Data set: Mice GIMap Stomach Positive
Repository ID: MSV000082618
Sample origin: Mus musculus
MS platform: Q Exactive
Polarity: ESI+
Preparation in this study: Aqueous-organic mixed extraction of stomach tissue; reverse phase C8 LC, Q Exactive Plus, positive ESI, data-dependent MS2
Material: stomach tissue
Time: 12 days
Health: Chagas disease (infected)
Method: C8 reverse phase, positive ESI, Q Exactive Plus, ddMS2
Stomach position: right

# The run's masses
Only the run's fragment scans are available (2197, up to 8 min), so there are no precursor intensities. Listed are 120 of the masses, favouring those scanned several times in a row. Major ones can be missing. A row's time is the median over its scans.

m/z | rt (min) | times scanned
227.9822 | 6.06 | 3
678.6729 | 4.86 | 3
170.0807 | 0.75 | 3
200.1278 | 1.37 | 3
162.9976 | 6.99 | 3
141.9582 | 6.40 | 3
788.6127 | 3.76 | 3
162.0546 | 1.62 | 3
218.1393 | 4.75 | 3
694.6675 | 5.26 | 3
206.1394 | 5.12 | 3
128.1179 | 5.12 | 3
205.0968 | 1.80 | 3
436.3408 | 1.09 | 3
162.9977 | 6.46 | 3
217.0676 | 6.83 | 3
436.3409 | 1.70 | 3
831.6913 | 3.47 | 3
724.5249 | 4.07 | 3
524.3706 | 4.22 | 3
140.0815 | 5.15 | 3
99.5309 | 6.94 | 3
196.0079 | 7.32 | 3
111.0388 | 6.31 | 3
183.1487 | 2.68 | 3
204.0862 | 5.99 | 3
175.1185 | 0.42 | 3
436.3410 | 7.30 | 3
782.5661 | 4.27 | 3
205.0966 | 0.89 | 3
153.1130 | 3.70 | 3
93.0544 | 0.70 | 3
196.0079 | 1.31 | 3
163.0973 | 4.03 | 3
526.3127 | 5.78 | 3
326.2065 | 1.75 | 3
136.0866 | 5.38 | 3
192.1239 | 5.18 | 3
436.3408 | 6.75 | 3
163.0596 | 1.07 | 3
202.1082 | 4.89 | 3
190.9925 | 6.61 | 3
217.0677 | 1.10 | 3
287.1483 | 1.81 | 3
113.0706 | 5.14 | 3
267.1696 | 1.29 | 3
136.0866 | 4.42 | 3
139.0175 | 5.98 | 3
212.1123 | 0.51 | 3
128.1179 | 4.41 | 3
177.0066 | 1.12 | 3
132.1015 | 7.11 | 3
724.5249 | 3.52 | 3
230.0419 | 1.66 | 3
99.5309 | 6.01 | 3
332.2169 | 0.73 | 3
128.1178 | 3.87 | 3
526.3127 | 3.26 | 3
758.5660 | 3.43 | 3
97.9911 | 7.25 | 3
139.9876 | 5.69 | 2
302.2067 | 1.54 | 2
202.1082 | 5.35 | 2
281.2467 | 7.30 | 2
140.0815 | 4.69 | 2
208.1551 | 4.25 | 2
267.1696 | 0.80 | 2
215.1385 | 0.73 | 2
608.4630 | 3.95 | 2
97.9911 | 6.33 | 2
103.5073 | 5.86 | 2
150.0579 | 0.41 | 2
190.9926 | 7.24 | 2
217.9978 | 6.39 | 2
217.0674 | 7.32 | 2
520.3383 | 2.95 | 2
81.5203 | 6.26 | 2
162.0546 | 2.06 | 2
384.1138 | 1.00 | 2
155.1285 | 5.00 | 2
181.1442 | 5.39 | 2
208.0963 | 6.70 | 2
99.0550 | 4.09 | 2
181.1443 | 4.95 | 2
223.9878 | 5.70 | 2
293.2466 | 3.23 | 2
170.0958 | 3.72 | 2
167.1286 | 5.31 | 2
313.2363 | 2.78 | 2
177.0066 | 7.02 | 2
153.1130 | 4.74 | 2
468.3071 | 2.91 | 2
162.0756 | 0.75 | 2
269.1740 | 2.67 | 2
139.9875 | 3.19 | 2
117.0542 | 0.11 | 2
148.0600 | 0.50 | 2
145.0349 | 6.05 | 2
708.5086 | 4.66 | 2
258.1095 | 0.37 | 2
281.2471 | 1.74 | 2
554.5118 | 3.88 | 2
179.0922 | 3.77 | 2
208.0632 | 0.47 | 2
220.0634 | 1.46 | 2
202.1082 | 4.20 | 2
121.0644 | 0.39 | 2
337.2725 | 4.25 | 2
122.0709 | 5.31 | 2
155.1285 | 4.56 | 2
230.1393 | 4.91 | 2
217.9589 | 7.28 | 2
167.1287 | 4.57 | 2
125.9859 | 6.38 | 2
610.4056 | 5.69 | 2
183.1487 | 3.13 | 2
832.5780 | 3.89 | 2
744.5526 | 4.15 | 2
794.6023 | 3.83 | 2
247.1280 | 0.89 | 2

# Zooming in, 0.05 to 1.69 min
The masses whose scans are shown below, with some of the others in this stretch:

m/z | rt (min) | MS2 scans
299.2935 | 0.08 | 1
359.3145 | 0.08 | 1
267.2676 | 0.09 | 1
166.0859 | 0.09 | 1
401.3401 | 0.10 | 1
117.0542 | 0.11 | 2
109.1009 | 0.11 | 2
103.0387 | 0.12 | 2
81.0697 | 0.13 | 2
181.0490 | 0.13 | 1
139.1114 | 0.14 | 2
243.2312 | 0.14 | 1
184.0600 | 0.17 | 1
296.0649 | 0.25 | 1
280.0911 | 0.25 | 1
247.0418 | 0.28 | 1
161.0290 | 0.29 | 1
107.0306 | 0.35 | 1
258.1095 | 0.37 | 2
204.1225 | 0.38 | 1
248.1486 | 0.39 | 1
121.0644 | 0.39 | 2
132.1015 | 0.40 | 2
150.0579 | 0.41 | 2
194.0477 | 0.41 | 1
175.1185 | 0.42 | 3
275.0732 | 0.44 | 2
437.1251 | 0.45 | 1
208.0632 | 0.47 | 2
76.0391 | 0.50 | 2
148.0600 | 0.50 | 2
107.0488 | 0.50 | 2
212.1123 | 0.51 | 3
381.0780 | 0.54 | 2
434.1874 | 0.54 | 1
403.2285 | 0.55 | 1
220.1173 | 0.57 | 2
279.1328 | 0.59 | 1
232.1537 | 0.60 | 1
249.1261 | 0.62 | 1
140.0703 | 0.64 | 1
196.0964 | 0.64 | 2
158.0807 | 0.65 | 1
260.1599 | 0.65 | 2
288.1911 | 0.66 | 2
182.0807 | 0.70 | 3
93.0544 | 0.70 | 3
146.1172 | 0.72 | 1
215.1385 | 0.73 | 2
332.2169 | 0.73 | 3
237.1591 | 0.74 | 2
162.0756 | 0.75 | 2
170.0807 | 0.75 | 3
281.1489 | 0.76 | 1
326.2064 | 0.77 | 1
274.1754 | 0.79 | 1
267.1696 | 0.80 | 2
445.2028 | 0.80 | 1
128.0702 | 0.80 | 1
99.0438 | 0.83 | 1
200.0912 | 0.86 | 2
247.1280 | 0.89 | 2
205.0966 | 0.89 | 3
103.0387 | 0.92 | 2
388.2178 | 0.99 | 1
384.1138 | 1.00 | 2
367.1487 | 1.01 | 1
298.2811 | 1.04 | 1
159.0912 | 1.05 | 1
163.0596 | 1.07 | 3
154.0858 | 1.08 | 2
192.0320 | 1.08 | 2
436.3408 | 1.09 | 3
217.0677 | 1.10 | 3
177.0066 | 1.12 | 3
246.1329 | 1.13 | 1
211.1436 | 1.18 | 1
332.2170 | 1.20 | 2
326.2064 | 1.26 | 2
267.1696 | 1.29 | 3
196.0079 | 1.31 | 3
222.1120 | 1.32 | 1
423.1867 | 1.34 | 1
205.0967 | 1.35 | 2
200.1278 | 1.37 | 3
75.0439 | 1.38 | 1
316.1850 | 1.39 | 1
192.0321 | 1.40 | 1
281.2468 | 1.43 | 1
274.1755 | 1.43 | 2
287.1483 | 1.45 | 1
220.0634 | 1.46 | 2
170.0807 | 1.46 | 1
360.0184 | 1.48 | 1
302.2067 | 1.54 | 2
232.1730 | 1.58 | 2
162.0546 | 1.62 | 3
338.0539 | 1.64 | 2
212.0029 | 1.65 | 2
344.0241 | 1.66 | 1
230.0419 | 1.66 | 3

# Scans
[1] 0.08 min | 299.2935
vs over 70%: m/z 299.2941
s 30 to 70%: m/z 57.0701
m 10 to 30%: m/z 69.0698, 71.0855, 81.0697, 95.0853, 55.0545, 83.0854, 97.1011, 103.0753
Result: Ion C19H39O2+, likely [M+H]+ of C19H38O2; structure open. Class: Fatty Acyls.
Annotated peaks: 299.2941 precursor; 103.0753 C5H11O2+; 97.1011 C7H13+; 95.0853 C7H11+; 83.0854 C6H11+; 81.0697 C6H9+; 71.0855 C5H11+; 69.0698 C5H9+; 57.0701 C4H9+; 55.0545 C4H7+

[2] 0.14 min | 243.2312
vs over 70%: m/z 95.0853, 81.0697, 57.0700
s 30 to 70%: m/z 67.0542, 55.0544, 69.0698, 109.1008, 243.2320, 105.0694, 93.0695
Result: Level 4: C15H30O2 | [M+H]+.
Annotated peaks: 243.2320 precursor; 109.1008 C8H13+; 95.0853 C7H11+; 93.0695 C7H9+; 81.0697 C6H9+; 69.0698 C5H9+; 67.0542 C5H7+; 57.0700 C4H9+; 55.0544 C4H7+

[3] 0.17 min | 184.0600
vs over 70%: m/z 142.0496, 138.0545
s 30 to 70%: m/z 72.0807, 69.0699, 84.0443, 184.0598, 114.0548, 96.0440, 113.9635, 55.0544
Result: The ion is C8H10NO4+.
Structure candidates for C8H9NO4 [M+H]+, most likely first: 2-(N-vinylacetamide)-4-hydroxymethyl-3-ene-butyrolactone, CC(=O)NC=C1C=C(CO)OC1=O (7%); CC=C1OC2CC(=O)N2C1C(=O)O (4%); CC(=O)NC1=CC(O)C2OC2C1=O (4%); none of these (85%)
Annotated peaks: 184.0598 precursor; 142.0496 C6H8NO3+ (loss of C2H2O); 138.0545 C7H8NO2+ (loss of CH2O2); 114.0548 C5H8NO2+ (loss of C3H2O2); 96.0440 C5H6NO+ (loss of C3H4O3); 84.0443 C4H6NO+; 69.0699 C5H9+; 55.0544 C4H7+

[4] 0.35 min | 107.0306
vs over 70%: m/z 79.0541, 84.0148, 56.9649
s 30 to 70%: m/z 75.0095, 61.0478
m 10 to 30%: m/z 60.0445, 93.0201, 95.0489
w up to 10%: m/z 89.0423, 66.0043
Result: No confident match or formula.

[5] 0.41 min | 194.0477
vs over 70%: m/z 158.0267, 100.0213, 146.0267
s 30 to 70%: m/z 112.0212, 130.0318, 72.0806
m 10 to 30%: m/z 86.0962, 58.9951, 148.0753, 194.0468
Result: Ion C6H12NO4S+, likely [M+H]+ of C6H11NO4S; structure open.
Structure candidates for C6H11NO4S [M+H]+, most likely first: 2-(1,2-dihydroxyethyl)-1,3-thiazolidine-4-carboxylic acid, O=C(O)C1CSC(C(O)CO)N1 (15%); none of these (85%)
Annotated peaks: 194.0468 precursor; 158.0267 C6H8NO2S+ (loss of 2 H2O); 146.0267 C5H8NO2S+ (loss of CH4O2); 130.0318 C5H8NOS+ (loss of CH2O2 + H2O); 112.0212 C5H6NS+; 100.0213 C4H6NS+ (loss of C2H6O4); 86.0962 C5H12N+; 72.0806 C4H10N+; 58.9951 C2H3S+

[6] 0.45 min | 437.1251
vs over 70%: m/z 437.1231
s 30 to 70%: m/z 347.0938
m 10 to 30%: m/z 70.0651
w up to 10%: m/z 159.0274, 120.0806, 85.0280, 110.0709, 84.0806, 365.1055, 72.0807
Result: By mass alone: 120.0806 C8H10N+, 110.0709 C5H8N3+, 85.0280 C4H5O2+, 84.0806 C5H10N+, 72.0807 C4H10N+, 70.0651 C4H8N+. Ranked ion formulas (unconfirmed): C13H21N6O11+, score 0.12.

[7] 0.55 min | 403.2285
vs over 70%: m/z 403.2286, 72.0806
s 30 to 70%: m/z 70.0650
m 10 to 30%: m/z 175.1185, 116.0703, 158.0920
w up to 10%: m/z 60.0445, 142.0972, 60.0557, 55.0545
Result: Ion C16H31N6O6+, likely [M+H]+ of C16H30N6O6; structure open.
Annotated peaks: 403.2286 precursor; 175.1185 C6H15N4O2+; 158.0920 C6H12N3O2+; 142.0972 C6H12N3O+; 116.0703 C5H10NO2+; 72.0806 C4H10N+; 70.0650 C4H8N+; 60.0445 C2H6NO+; 55.0545 C4H7+

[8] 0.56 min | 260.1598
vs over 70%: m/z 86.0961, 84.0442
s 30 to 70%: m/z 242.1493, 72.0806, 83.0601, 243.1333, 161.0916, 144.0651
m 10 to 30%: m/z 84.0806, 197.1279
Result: Ion C11H22N3O4+, likely [M+H]+ of C11H21N3O4; structure open.
Structure candidates for C11H21N3O4 [M+H]+, most likely first: Gln-Ile, CCC(C)C(NC(=O)C(N)CCC(N)=O)C(=O)O (12%); none of these (88%)
Annotated peaks: 243.1333 C11H19N2O4+ (loss of NH3); 242.1493 C11H20N3O3+ (loss of H2O); 197.1279 C10H17N2O2+ (loss of CH5NO2); 161.0916 C6H13N2O3+ (loss of C5H9NO); 144.0651 C6H10NO3+; 86.0961 C5H12N+; 84.0806 C5H10N+; 84.0442 C4H6NO+; 83.0601 C4H7N2+; 72.0806 C4H10N+

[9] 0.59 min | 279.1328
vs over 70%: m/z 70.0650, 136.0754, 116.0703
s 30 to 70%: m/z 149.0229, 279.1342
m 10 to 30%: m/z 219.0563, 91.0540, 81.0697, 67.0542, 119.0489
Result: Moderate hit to tyrosyl-proline, NC(Cc1ccc(O)cc1)C(=O)N1CCCC1C(=O)O; C14H18N2O4 as [M+H]+. The formula is firmer than the structure.
Annotated peaks: 279.1342 precursor; 149.0229 C8H5O3+; 136.0754 C8H10NO+; 119.0489 C8H7O+; 116.0703 C5H10NO2+; 91.0540 C7H7+; 70.0650 C4H8N+

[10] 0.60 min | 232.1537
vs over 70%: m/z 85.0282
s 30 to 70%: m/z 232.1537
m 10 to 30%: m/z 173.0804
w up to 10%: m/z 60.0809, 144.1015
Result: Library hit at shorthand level: CAR 4:0 | C11H22NO4 | [M]+. Branching and the place of the chain on the backbone are not determined.
Annotated peaks: 232.1537 precursor; 173.0804 C8H13O4+ (loss of C3H9N); 144.1015 C7H14NO2+ (loss of C4H8O2); 85.0282 C4H5O2+; 60.0809 C3H10N+

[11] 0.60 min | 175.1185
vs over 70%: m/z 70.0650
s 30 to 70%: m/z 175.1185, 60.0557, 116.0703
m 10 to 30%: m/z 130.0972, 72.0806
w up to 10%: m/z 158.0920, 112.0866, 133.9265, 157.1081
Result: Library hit: Arginine; C6H14N4O2; [M+H]+; OC(=O)C(N)CCCNC(=N)N.
Annotated peaks: 175.1185 precursor; 158.0920 C6H12N3O2+ (loss of NH3); 130.0972 C5H12N3O+ (loss of CH3NO); 116.0703 C5H10NO2+ from *CCCC(N)C(=O)O; 112.0866 C5H10N3+ (loss of CH5NO2); 72.0806 C4H10N+; 70.0650 C4H8N+

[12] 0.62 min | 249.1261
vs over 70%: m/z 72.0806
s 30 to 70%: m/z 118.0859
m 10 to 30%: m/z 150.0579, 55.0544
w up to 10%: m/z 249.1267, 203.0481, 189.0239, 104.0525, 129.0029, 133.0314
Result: C10H20N2O3S, [M+H]+: CSCCC(NC(=O)C(N)C(C)C)C(=O)O or an isomer (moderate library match).
Annotated peaks: 249.1267 precursor; 150.0579 C5H12NO2S+ (loss of C5H9NO); 133.0314 C5H9O2S+; 104.0525 C4H10NS+; 72.0806 C4H10N+; 55.0544 C4H7+

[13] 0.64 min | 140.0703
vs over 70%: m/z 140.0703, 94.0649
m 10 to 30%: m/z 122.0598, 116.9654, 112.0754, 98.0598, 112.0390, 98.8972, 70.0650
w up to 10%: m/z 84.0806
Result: The ion is C7H10NO2+.
Annotated peaks: 140.0703 precursor; 122.0598 C7H8NO+ (loss of H2O); 112.0754 C6H10NO+ (loss of CO); 112.0390 C5H6NO2+ (loss of C2H4); 98.0598 C5H8NO+ (loss of C2H2O); 94.0649 C6H8N+ (loss of CH2O2); 84.0806 C5H10N+ (loss of C2O2); 70.0650 C4H8N+ (loss of C3H2O2)

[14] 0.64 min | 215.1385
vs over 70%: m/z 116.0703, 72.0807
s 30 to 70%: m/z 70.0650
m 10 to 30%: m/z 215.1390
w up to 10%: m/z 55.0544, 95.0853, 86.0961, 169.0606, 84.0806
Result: [M+H]+, C10H18N2O3, CC(C)C(N)C(=O)N1CCCC1C(=O)O, Valylproline [level 2].
Annotated peaks: 215.1390 precursor; 116.0703 C5H10NO2+ from *N1CCCC1C(=O)O; 86.0961 C5H12N+; 84.0806 C5H10N+; 72.0807 C4H10N+ valine immonium; 70.0650 C4H8N+ pyrrolinium (proline/pyrrolidine immonium); 55.0544 C4H7+

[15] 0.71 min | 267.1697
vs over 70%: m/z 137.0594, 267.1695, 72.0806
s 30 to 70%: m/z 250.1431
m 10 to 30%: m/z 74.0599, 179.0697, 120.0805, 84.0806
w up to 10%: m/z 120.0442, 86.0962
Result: The ion is C14H23N2O3+.
Annotated peaks: 267.1695 precursor; 250.1431 C14H20NO3+ (loss of NH3); 179.0697 C10H11O3+ (loss of C4H12N2); 137.0594 C8H9O2+; 120.0805 C8H10N+; 120.0442 C7H6NO+; 86.0962 C5H12N+; 84.0806 C5H10N+; 74.0599 C3H8NO+; 72.0806 C4H10N+

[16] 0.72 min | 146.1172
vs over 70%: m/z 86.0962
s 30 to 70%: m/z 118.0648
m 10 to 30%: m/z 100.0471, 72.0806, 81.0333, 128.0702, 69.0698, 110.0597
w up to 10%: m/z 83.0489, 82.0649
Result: The ion is C7H16NO2+. Class: Carboxylic acids and derivatives.
Annotated peaks: 86.0962 C5H12N+ (loss of C2H4O2); 83.0489 C5H7O+; 82.0649 C5H8N+; 72.0806 C4H10N+ (loss of C3H6O2); 69.0698 C5H9+ (loss of C2H7NO2)

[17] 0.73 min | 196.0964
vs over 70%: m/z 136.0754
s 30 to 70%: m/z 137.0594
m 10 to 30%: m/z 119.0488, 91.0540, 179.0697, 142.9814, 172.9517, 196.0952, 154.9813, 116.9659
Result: C10H13NO3, [M+H]+: Tyrosine methyl ester or an isomer (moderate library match). COC(=O)C(N)Cc1ccc(O)cc1.
Annotated peaks: 196.0952 precursor; 179.0697 C10H11O3+ (loss of NH3); 137.0594 C8H9O2+ (loss of C2H5NO); 136.0754 C8H10NO+ (loss of C2H4O2); 119.0488 C8H7O+ (loss of C2H7NO2); 91.0540 C7H7+

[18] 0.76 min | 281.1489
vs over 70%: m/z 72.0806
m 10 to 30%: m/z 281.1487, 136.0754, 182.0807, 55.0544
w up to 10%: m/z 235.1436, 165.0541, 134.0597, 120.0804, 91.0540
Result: C14H20N2O4, seen as [M+H]+. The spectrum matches Val-Tyr, CC(C)C(N)C(=O)NC(Cc1ccc(O)cc1)C(=O)O (MSI level 2).
Annotated peaks: 281.1487 precursor; 235.1436 C13H19N2O2+ (loss of CH2O2); 182.0807 C9H12NO3+ from *NC(Cc1ccc(O)cc1)C(=O)O; 165.0541 C9H9O3+ from *C(Cc1ccc(O)cc1)C(=O)O; 136.0754 C8H10NO+ tyrosine immonium; 91.0540 C7H7+ benzyl/tropylium; 72.0806 C4H10N+ valine immonium; 55.0544 C4H7+

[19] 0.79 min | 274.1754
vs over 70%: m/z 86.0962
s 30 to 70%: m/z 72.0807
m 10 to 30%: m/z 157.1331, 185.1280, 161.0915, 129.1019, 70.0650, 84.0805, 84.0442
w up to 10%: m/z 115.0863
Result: Ion C12H24N3O4+, likely [M+H]+ of C12H23N3O4; structure open.
Structure candidates for C12H23N3O4 [M+H]+, most likely first: Ile-Ala-Ala, CCC(C)C(N)C(=O)NC(C)C(=O)NC(C)C(=O)O (15%); Leu-Ala-Ala, CC(C)CC(N)C(=O)NC(C)C(=O)NC(C)C(=O)O (11%); none of these (74%)
Annotated peaks: 185.1280 C9H17N2O2+ (loss of C3H7NO2); 161.0915 C6H13N2O3+; 157.1331 C8H17N2O+; 129.1019 C6H13N2O+; 115.0863 C5H11N2O+; 86.0962 C5H12N+; 84.0805 C5H10N+; 84.0442 C4H6NO+; 72.0807 C4H10N+; 70.0650 C4H8N+

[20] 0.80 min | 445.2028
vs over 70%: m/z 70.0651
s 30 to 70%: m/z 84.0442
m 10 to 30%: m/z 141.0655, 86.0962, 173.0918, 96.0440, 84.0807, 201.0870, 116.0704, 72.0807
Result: By mass alone: 173.0918 C7H13N2O3+, 141.0655 C6H9N2O2+, 116.0704 C5H10NO2+, 96.0440 C5H6NO+, 86.0962 C5H12N+, 84.0807 C5H10N+, 84.0442 C4H6NO+, 72.0807 C4H10N+, 70.0651 C4H8N+. Ranked ion formulas (unconfirmed): C17H29N6O8+, score 0.45.

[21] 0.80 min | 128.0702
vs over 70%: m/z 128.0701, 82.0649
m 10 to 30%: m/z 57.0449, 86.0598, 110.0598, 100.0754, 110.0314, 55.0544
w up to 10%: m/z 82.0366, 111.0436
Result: The ion is C6H10NO2+.
Annotated peaks: 128.0701 precursor; 111.0436 C6H7O2+ (loss of NH3); 110.0598 C6H8NO+ (loss of H2O); 100.0754 C5H10NO+ (loss of CO); 86.0598 C4H8NO+ (loss of C2H2O); 82.0649 C5H8N+ (loss of CH2O2); 55.0544 C4H7+ (loss of C2H3NO2)

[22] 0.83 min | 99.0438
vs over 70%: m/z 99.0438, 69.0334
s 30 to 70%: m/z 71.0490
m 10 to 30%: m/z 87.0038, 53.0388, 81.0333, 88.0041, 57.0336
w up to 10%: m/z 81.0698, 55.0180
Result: Tentative composition C5H7O2+.
Annotated peaks: 99.0438 precursor; 81.0333 C5H5O+ (loss of H2O); 71.0490 C4H7O+ (loss of CO); 69.0334 C4H5O+ (loss of CH2O); 57.0336 C3H5O+ (loss of C2H2O); 55.0180 C3H3O+ (loss of C2H4O); 53.0388 C4H5+ (loss of CH2O2)

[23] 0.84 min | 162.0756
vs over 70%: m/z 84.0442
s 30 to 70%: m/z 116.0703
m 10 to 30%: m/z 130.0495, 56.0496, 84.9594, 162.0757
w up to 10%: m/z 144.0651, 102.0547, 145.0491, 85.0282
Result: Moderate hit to Glutamic acid gamma methyl ester, COC(=O)CCC(N)C(=O)O; C6H11NO4 as [M+H]+. The formula is firmer than the structure.
Annotated peaks: 162.0757 precursor; 145.0491 C6H9O4+ (loss of NH3); 144.0651 C6H10NO3+ (loss of H2O); 130.0495 C5H8NO3+ (loss of CH4O); 116.0703 C5H10NO2+ (loss of CH2O2); 102.0547 C4H8NO2+ (loss of C2H4O2); 85.0282 C4H5O2+ (loss of C2H7NO2); 84.0442 C4H6NO+ (loss of C2H6O3); 56.0496 C3H6N+

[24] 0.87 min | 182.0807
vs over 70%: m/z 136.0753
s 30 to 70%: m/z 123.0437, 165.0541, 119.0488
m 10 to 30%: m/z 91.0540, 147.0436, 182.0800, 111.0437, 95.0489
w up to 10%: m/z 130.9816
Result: The ion is C9H12NO3+.
Annotated peaks: 182.0800 precursor; 165.0541 C9H9O3+ (loss of NH3); 147.0436 C9H7O2+ (loss of H2O + NH3); 136.0753 C8H10NO+ (loss of CH2O2); 123.0437 C7H7O2+ (loss of C2H5NO); 119.0488 C8H7O+ (loss of CH5NO2); 111.0437 C6H7O2+ (loss of C3H5NO); 95.0489 C6H7O+ (loss of C3H5NO2); 91.0540 C7H7+ (loss of C2H5NO3)

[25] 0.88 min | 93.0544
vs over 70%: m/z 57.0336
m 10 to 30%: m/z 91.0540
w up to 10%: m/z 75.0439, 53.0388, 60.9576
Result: Ion C3H9O3+, likely [M+H]+ of C3H8O3; structure open. Class: Organooxygen compounds.
Structure candidates for C3H8O3 [M+H]+, most likely first: Glycerol, OCC(O)CO (62%); none of these (38%)
Annotated peaks: 75.0439 C3H7O2+ (loss of H2O); 57.0336 C3H5O+ (loss of 2 H2O)

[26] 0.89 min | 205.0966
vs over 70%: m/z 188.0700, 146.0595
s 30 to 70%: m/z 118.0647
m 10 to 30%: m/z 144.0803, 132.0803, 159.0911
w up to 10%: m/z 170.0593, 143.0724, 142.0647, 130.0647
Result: Putatively Tryptophan (C11H12N2O2, [M+H]+): NC(Cc1c[nH]c2ccccc12)C(=O)O.
Annotated peaks: 188.0700 C11H10NO2+ (loss of NH3); 170.0593 C11H8NO+ (loss of H2O + NH3); 159.0911 C10H11N2+ tryptophan immonium; 146.0595 C9H8NO+ (loss of C2H5NO); 144.0803 C10H10N+ (loss of CH3NO2); 142.0647 C10H8N+ (loss of CH5NO2); 132.0803 C9H10N+ from *Cc1c[nH]c2ccccc12; 130.0647 C9H8N+ indolylmethyl (quinolinium); 118.0647 C8H8N+ from *c1c[nH]c2ccccc12

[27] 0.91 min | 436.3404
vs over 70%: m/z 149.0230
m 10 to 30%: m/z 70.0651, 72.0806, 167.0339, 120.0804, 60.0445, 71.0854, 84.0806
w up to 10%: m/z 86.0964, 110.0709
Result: Ion C26H46NO4+, likely [M+NH4]+ of C26H42O4; structure open.
Annotated peaks: 167.0339 C8H7O4+; 149.0230 C8H5O3+; 71.0854 C5H11+

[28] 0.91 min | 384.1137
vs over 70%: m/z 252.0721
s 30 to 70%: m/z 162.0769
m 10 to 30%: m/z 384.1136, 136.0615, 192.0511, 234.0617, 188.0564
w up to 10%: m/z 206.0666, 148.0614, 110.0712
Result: C14H17N5O8, seen as [M+H]+. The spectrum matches S-N6-succinyladenosine, O=C(O)CC(Nc1ncnc2c1ncn2C1OC(CO)C(O)C1O)C(=O)O (MSI level 2).
Annotated peaks: 384.1136 precursor; 252.0721 C9H10N5O4+ from *n1cnc2c(NC(CC(=O)O)C(=O)O)ncnc21; 234.0617 C9H8N5O3+; 206.0666 C8H8N5O2+; 192.0511 C7H6N5O2+; 188.0564 C8H6N5O+; 162.0769 C7H8N5+; 148.0614 C6H6N5+; 136.0615 C5H6N5+ protonated adenine

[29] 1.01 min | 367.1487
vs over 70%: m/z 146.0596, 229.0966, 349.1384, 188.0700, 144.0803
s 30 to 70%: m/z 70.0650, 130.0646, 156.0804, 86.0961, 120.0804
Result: Tentative composition C17H23N2O7+. This ion alone may not settle the call.
Annotated peaks: 349.1384 C17H21N2O6+ (loss of H2O); 229.0966 C13H13N2O2+; 188.0700 C11H10NO2+; 156.0804 C11H10N+; 146.0596 C9H8NO+; 144.0803 C10H10N+; 130.0646 C9H8N+; 120.0804 C8H10N+; 86.0961 C5H12N+; 70.0650 C4H8N+

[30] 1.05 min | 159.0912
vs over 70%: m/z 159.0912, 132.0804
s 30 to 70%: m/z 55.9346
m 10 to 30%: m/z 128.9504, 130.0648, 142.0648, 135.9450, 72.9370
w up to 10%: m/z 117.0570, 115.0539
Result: The ion is C10H11N2+.
Structure candidates for C10H12N2O [M+H-H2O]+, most likely first: 2-amino-1-(1H-indol-3-yl)ethanol, NCC(O)c1c[nH]c2ccccc12 (11%); none of these (89%)
Annotated peaks: 159.0912 precursor; 142.0648 C10H8N+ (loss of NH3); 132.0804 C9H10N+ (loss of HCN); 130.0648 C9H8N+ (loss of CH3N); 117.0570 C8H7N+•; 115.0539 C9H7+ (loss of CH4N2)

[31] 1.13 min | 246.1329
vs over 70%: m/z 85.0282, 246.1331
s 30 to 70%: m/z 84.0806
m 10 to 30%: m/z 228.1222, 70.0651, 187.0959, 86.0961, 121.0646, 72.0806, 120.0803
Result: [M+H]+ of CAR 4:1;O, C11H19NO5 (rule-based lipid annotation).
Annotated peaks: 246.1331 precursor; 228.1222 C11H18NO4+ (loss of H2O); 187.0959 C9H15O4+ (loss of C2H5NO); 121.0646 C8H9O+; 120.0803 C8H10N+; 86.0961 C5H12N+; 85.0282 C4H5O2+; 84.0806 C5H10N+; 72.0806 C4H10N+; 70.0651 C4H8N+

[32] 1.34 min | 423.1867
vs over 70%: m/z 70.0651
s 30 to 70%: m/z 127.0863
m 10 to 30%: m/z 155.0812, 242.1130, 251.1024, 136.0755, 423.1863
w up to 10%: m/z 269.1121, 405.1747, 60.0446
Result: Ion C19H27N4O7+, likely [M+H]+ of C19H26N4O7; structure open.
Structure candidates for C19H26N4O7 [M+H]+, most likely first: NCC(=O)N1CCCC1C(=O)NC(CO)C(=O)NC(Cc1ccc(O)cc1)C(=O)O (in silico) (13%); NCC(=O)N1CCCC1C(=O)NC(Cc1ccc(O)cc1)C(=O)NC(CO)C(=O)O (in silico) (3%); O=C(CNC(=O)C1CCCN1)NC(CO)C(=O)NC(Cc1ccc(O)cc1)C(=O)O (in silico) (3%); none of these (81%)
Annotated peaks: 423.1863 precursor; 405.1747 C19H25N4O6+ (loss of H2O); 269.1121 C12H17N2O5+; 251.1024 C12H15N2O4+; 242.1130 C10H16N3O4+; 155.0812 C7H11N2O2+; 136.0755 C8H10NO+; 127.0863 C6H11N2O+; 70.0651 C4H8N+; 60.0446 C2H6NO+

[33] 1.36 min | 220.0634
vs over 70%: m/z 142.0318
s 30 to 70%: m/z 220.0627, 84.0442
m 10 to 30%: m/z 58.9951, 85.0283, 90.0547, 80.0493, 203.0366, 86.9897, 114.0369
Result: Tentative composition C8H14NO4S+.
Structure candidates for C8H13NO4S [M+H]+, most likely first: COC(=O)C1CSC(CCC(=O)O)N1 (in silico) (15%); none of these (85%)
Annotated peaks: 220.0627 precursor; 203.0366 C8H11O4S+ (loss of NH3); 142.0318 C6H8NOS+ (loss of C2H6O3); 114.0369 C5H8NS+; 90.0547 C3H8NO2+; 86.9897 C3H3OS+; 85.0283 C4H5O2+; 84.0442 C4H6NO+; 80.0493 C5H6N+; 58.9951 C2H3S+

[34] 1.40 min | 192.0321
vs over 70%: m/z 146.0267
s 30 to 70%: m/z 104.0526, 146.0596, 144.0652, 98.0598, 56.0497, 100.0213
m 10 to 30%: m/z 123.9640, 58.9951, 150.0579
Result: Ion C6H10NO4S+, likely [M+H]+ of C6H9NO4S; structure open.
Structure candidates for C6H9NO4S [M+H]+, most likely first: 2-methyl-1,3-thiazolidine-2,4-dicarboxylic acid, CC1(C(=O)O)NC(C(=O)O)CS1 (29%); 2-(carboxymethyl)-1,3-thiazolidine-4-carboxylic acid, O=C(O)CC1NC(C(=O)O)CS1 (16%); thiomorpholine-3,5-dicarboxylic acid, O=C(O)C1CSCC(C(=O)O)N1 (9%); none of these (46%)
Annotated peaks: 146.0267 C5H8NO2S+ (loss of CH2O2); 144.0652 C6H10NO3+ (loss of OS); 104.0526 C4H10NS+ (loss of C2O4); 100.0213 C4H6NS+ (loss of C2H4O4); 98.0598 C5H8NO+ (loss of CH2O3S); 58.9951 C2H3S+; 56.0497 C3H6N+

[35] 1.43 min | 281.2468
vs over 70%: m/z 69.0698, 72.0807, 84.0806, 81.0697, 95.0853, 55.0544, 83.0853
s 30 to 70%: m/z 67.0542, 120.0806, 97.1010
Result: By mass alone: 97.1010 C7H13+, 95.0853 C7H11+, 83.0853 C6H11+, 81.0697 C6H9+, 72.0807 C4H10N+, 69.0698 C5H9+, 67.0542 C5H7+, 55.0544 C4H7+.

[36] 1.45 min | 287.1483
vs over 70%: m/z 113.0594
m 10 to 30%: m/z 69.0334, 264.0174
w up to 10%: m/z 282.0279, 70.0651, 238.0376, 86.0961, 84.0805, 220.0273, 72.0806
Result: Tentatively C=C(C)C(=O)OCCOCCOCCOC(=O)C(=C)C (C14H22O6, [M+H]+).
Structure candidates for C14H22O6 [M+H]+, most likely first: C=C(C)C(=O)OCCOCCOCCOC(=O)C(=C)C (63%); none of these (37%)
Annotated peaks: 113.0594 C6H9O2+; 69.0334 C4H5O+

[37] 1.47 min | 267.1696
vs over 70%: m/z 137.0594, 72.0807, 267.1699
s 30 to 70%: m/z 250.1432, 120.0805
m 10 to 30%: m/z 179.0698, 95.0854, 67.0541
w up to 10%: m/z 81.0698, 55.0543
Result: The ion is C14H23N2O3+.
Annotated peaks: 267.1699 precursor; 250.1432 C14H20NO3+ (loss of NH3); 179.0698 C10H11O3+ (loss of C4H12N2); 137.0594 C8H9O2+; 120.0805 C8H10N+; 95.0854 C7H11+; 81.0698 C6H9+; 72.0807 C4H10N+; 67.0541 C5H7+; 55.0543 C4H7+

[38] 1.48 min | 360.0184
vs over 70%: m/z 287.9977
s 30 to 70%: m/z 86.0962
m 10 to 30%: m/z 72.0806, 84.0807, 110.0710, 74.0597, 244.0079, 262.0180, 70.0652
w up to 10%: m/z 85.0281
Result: By mass alone: 110.0710 C5H8N3+, 86.0962 C5H12N+, 85.0281 C4H5O2+, 84.0807 C5H10N+, 74.0597 C3H8NO+, 72.0806 C4H10N+, 70.0652 C4H8N+.

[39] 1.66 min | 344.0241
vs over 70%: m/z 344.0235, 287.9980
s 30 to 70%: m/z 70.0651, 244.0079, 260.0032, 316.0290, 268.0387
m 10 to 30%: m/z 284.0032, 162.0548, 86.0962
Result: Level 4: C12H10NO11+.
Annotated peaks: 344.0235 precursor; 316.0290 C11H10NO10+ (loss of CO); 287.9980 C9H6NO10+ (loss of C3H4O); 284.0032 C10H6NO9+ (loss of C2H4O2); 260.0032 C8H6NO9+ (loss of C4H4O2); 244.0079 C8H6NO8+

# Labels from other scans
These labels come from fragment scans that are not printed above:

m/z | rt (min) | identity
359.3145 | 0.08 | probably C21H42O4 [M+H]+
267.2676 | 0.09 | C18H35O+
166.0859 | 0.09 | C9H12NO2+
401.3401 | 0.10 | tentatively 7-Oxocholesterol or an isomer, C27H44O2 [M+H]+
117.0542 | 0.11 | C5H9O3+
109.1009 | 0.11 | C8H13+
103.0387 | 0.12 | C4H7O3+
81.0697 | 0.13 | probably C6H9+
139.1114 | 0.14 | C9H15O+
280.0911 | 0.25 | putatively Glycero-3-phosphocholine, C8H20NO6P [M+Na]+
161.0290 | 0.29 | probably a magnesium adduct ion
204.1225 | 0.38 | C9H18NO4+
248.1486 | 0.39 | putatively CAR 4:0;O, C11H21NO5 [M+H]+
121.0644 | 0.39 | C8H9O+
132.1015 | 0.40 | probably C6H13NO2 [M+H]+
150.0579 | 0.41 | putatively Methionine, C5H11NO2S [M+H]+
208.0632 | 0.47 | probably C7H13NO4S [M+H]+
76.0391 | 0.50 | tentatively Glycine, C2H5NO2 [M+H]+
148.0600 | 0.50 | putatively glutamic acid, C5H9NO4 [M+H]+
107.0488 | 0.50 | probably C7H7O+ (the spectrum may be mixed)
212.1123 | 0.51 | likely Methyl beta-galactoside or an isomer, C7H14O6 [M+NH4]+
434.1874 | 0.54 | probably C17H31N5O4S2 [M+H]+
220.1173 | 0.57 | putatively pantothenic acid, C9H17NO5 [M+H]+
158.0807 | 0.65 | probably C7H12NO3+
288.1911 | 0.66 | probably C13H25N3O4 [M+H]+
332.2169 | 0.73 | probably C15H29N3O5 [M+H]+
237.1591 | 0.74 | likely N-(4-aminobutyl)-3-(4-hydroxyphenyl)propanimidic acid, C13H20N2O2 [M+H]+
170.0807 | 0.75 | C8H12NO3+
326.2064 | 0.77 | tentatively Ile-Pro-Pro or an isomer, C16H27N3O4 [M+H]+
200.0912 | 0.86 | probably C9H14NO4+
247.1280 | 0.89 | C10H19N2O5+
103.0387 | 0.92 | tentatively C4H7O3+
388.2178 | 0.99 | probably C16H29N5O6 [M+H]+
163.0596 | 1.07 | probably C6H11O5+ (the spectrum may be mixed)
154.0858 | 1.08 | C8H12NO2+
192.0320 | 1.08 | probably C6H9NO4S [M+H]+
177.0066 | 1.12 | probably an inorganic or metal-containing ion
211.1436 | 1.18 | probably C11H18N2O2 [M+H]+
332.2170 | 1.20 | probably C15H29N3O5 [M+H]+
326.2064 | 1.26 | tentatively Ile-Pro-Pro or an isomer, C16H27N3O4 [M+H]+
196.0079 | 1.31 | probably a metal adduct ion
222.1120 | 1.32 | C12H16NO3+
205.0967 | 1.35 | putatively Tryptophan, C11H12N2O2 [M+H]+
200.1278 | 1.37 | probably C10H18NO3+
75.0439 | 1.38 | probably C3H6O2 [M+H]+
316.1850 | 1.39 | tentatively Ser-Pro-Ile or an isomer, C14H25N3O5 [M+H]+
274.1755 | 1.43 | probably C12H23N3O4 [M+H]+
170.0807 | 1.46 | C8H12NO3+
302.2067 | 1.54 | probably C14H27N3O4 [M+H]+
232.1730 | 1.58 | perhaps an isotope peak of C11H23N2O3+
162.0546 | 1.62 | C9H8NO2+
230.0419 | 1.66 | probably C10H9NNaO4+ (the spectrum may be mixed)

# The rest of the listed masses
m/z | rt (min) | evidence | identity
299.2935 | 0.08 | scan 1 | probably C19H38O2 [M+H]+
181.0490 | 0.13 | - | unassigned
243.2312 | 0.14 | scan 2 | probably C15H30O2 [M+H]+
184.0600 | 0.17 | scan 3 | C8H10NO4+
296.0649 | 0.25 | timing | probably [M+K]+ of the molecule that gives 280.0911 (putatively Glycero-3-phosphocholine)
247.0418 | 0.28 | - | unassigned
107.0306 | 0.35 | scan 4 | unassigned
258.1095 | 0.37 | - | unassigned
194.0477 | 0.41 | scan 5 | probably C6H11NO4S [M+H]+
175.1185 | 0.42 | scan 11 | putatively Arginine, C6H14N4O2 [M+H]+
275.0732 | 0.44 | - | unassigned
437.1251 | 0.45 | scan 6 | unassigned
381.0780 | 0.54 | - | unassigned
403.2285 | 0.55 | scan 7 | probably C16H30N6O6 [M+H]+
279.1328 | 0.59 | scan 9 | tentatively tyrosyl-proline or an isomer, C14H18N2O4 [M+H]+
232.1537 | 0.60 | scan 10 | putatively CAR 4:0, C11H22NO4 [M]+
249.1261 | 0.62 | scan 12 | tentatively CSCCC(NC(=O)C(N)C(C)C)C(=O)O or an isomer, C10H20N2O3S [M+H]+
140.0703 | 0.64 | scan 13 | C7H10NO2+
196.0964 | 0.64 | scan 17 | tentatively Tyrosine methyl ester or an isomer, C10H13NO3 [M+H]+
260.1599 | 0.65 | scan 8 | probably C11H21N3O4 [M+H]+
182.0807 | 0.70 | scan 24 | C9H12NO3+
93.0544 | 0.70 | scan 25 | probably C3H8O3 [M+H]+
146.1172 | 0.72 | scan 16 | C7H16NO2+
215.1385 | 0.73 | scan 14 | putatively Valylproline, C10H18N2O3 [M+H]+
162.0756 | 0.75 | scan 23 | tentatively Glutamic acid gamma methyl ester or an isomer, C6H11NO4 [M+H]+
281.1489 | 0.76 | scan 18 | putatively Val-Tyr, C14H20N2O4 [M+H]+
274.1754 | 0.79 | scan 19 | probably C12H23N3O4 [M+H]+
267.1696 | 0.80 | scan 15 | C14H23N2O3+
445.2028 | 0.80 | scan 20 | unassigned
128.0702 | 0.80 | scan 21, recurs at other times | C6H10NO2+ (perhaps background, or a peak's tail)
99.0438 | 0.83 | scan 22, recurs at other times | tentatively C5H7O2+ (perhaps background, or a peak's tail)
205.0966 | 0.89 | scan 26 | putatively Tryptophan, C11H12N2O2 [M+H]+
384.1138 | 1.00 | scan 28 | putatively S-N6-succinyladenosine, C14H17N5O8 [M+H]+
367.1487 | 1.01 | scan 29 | tentatively C17H23N2O7+
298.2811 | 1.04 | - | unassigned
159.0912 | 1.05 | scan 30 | C10H11N2+
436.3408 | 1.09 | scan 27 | probably C26H42O4 [M+NH4]+
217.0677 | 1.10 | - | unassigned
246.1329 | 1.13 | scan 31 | CAR 4:1;O, C11H19NO5 [M+H]+
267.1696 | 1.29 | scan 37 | C14H23N2O3+
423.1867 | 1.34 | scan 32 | probably C19H26N4O7 [M+H]+
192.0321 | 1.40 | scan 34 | probably C6H9NO4S [M+H]+
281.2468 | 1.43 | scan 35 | unassigned
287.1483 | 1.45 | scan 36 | tentatively C=C(C)C(=O)OCCOCCOCCOC(=O)C(=C)C, C14H22O6 [M+H]+, usually a lab contaminant
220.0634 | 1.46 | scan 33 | tentatively C8H14NO4S+
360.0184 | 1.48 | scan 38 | unassigned
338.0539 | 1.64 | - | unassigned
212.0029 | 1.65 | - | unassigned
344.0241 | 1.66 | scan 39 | C12H10NO11+

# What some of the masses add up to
- At 0.25 min, 2 masses probably come from one molecule, putatively Glycero-3-phosphocholine (C8H20NO6P): 280.0911 [M+Na]+ and 296.0649 [M+K]+.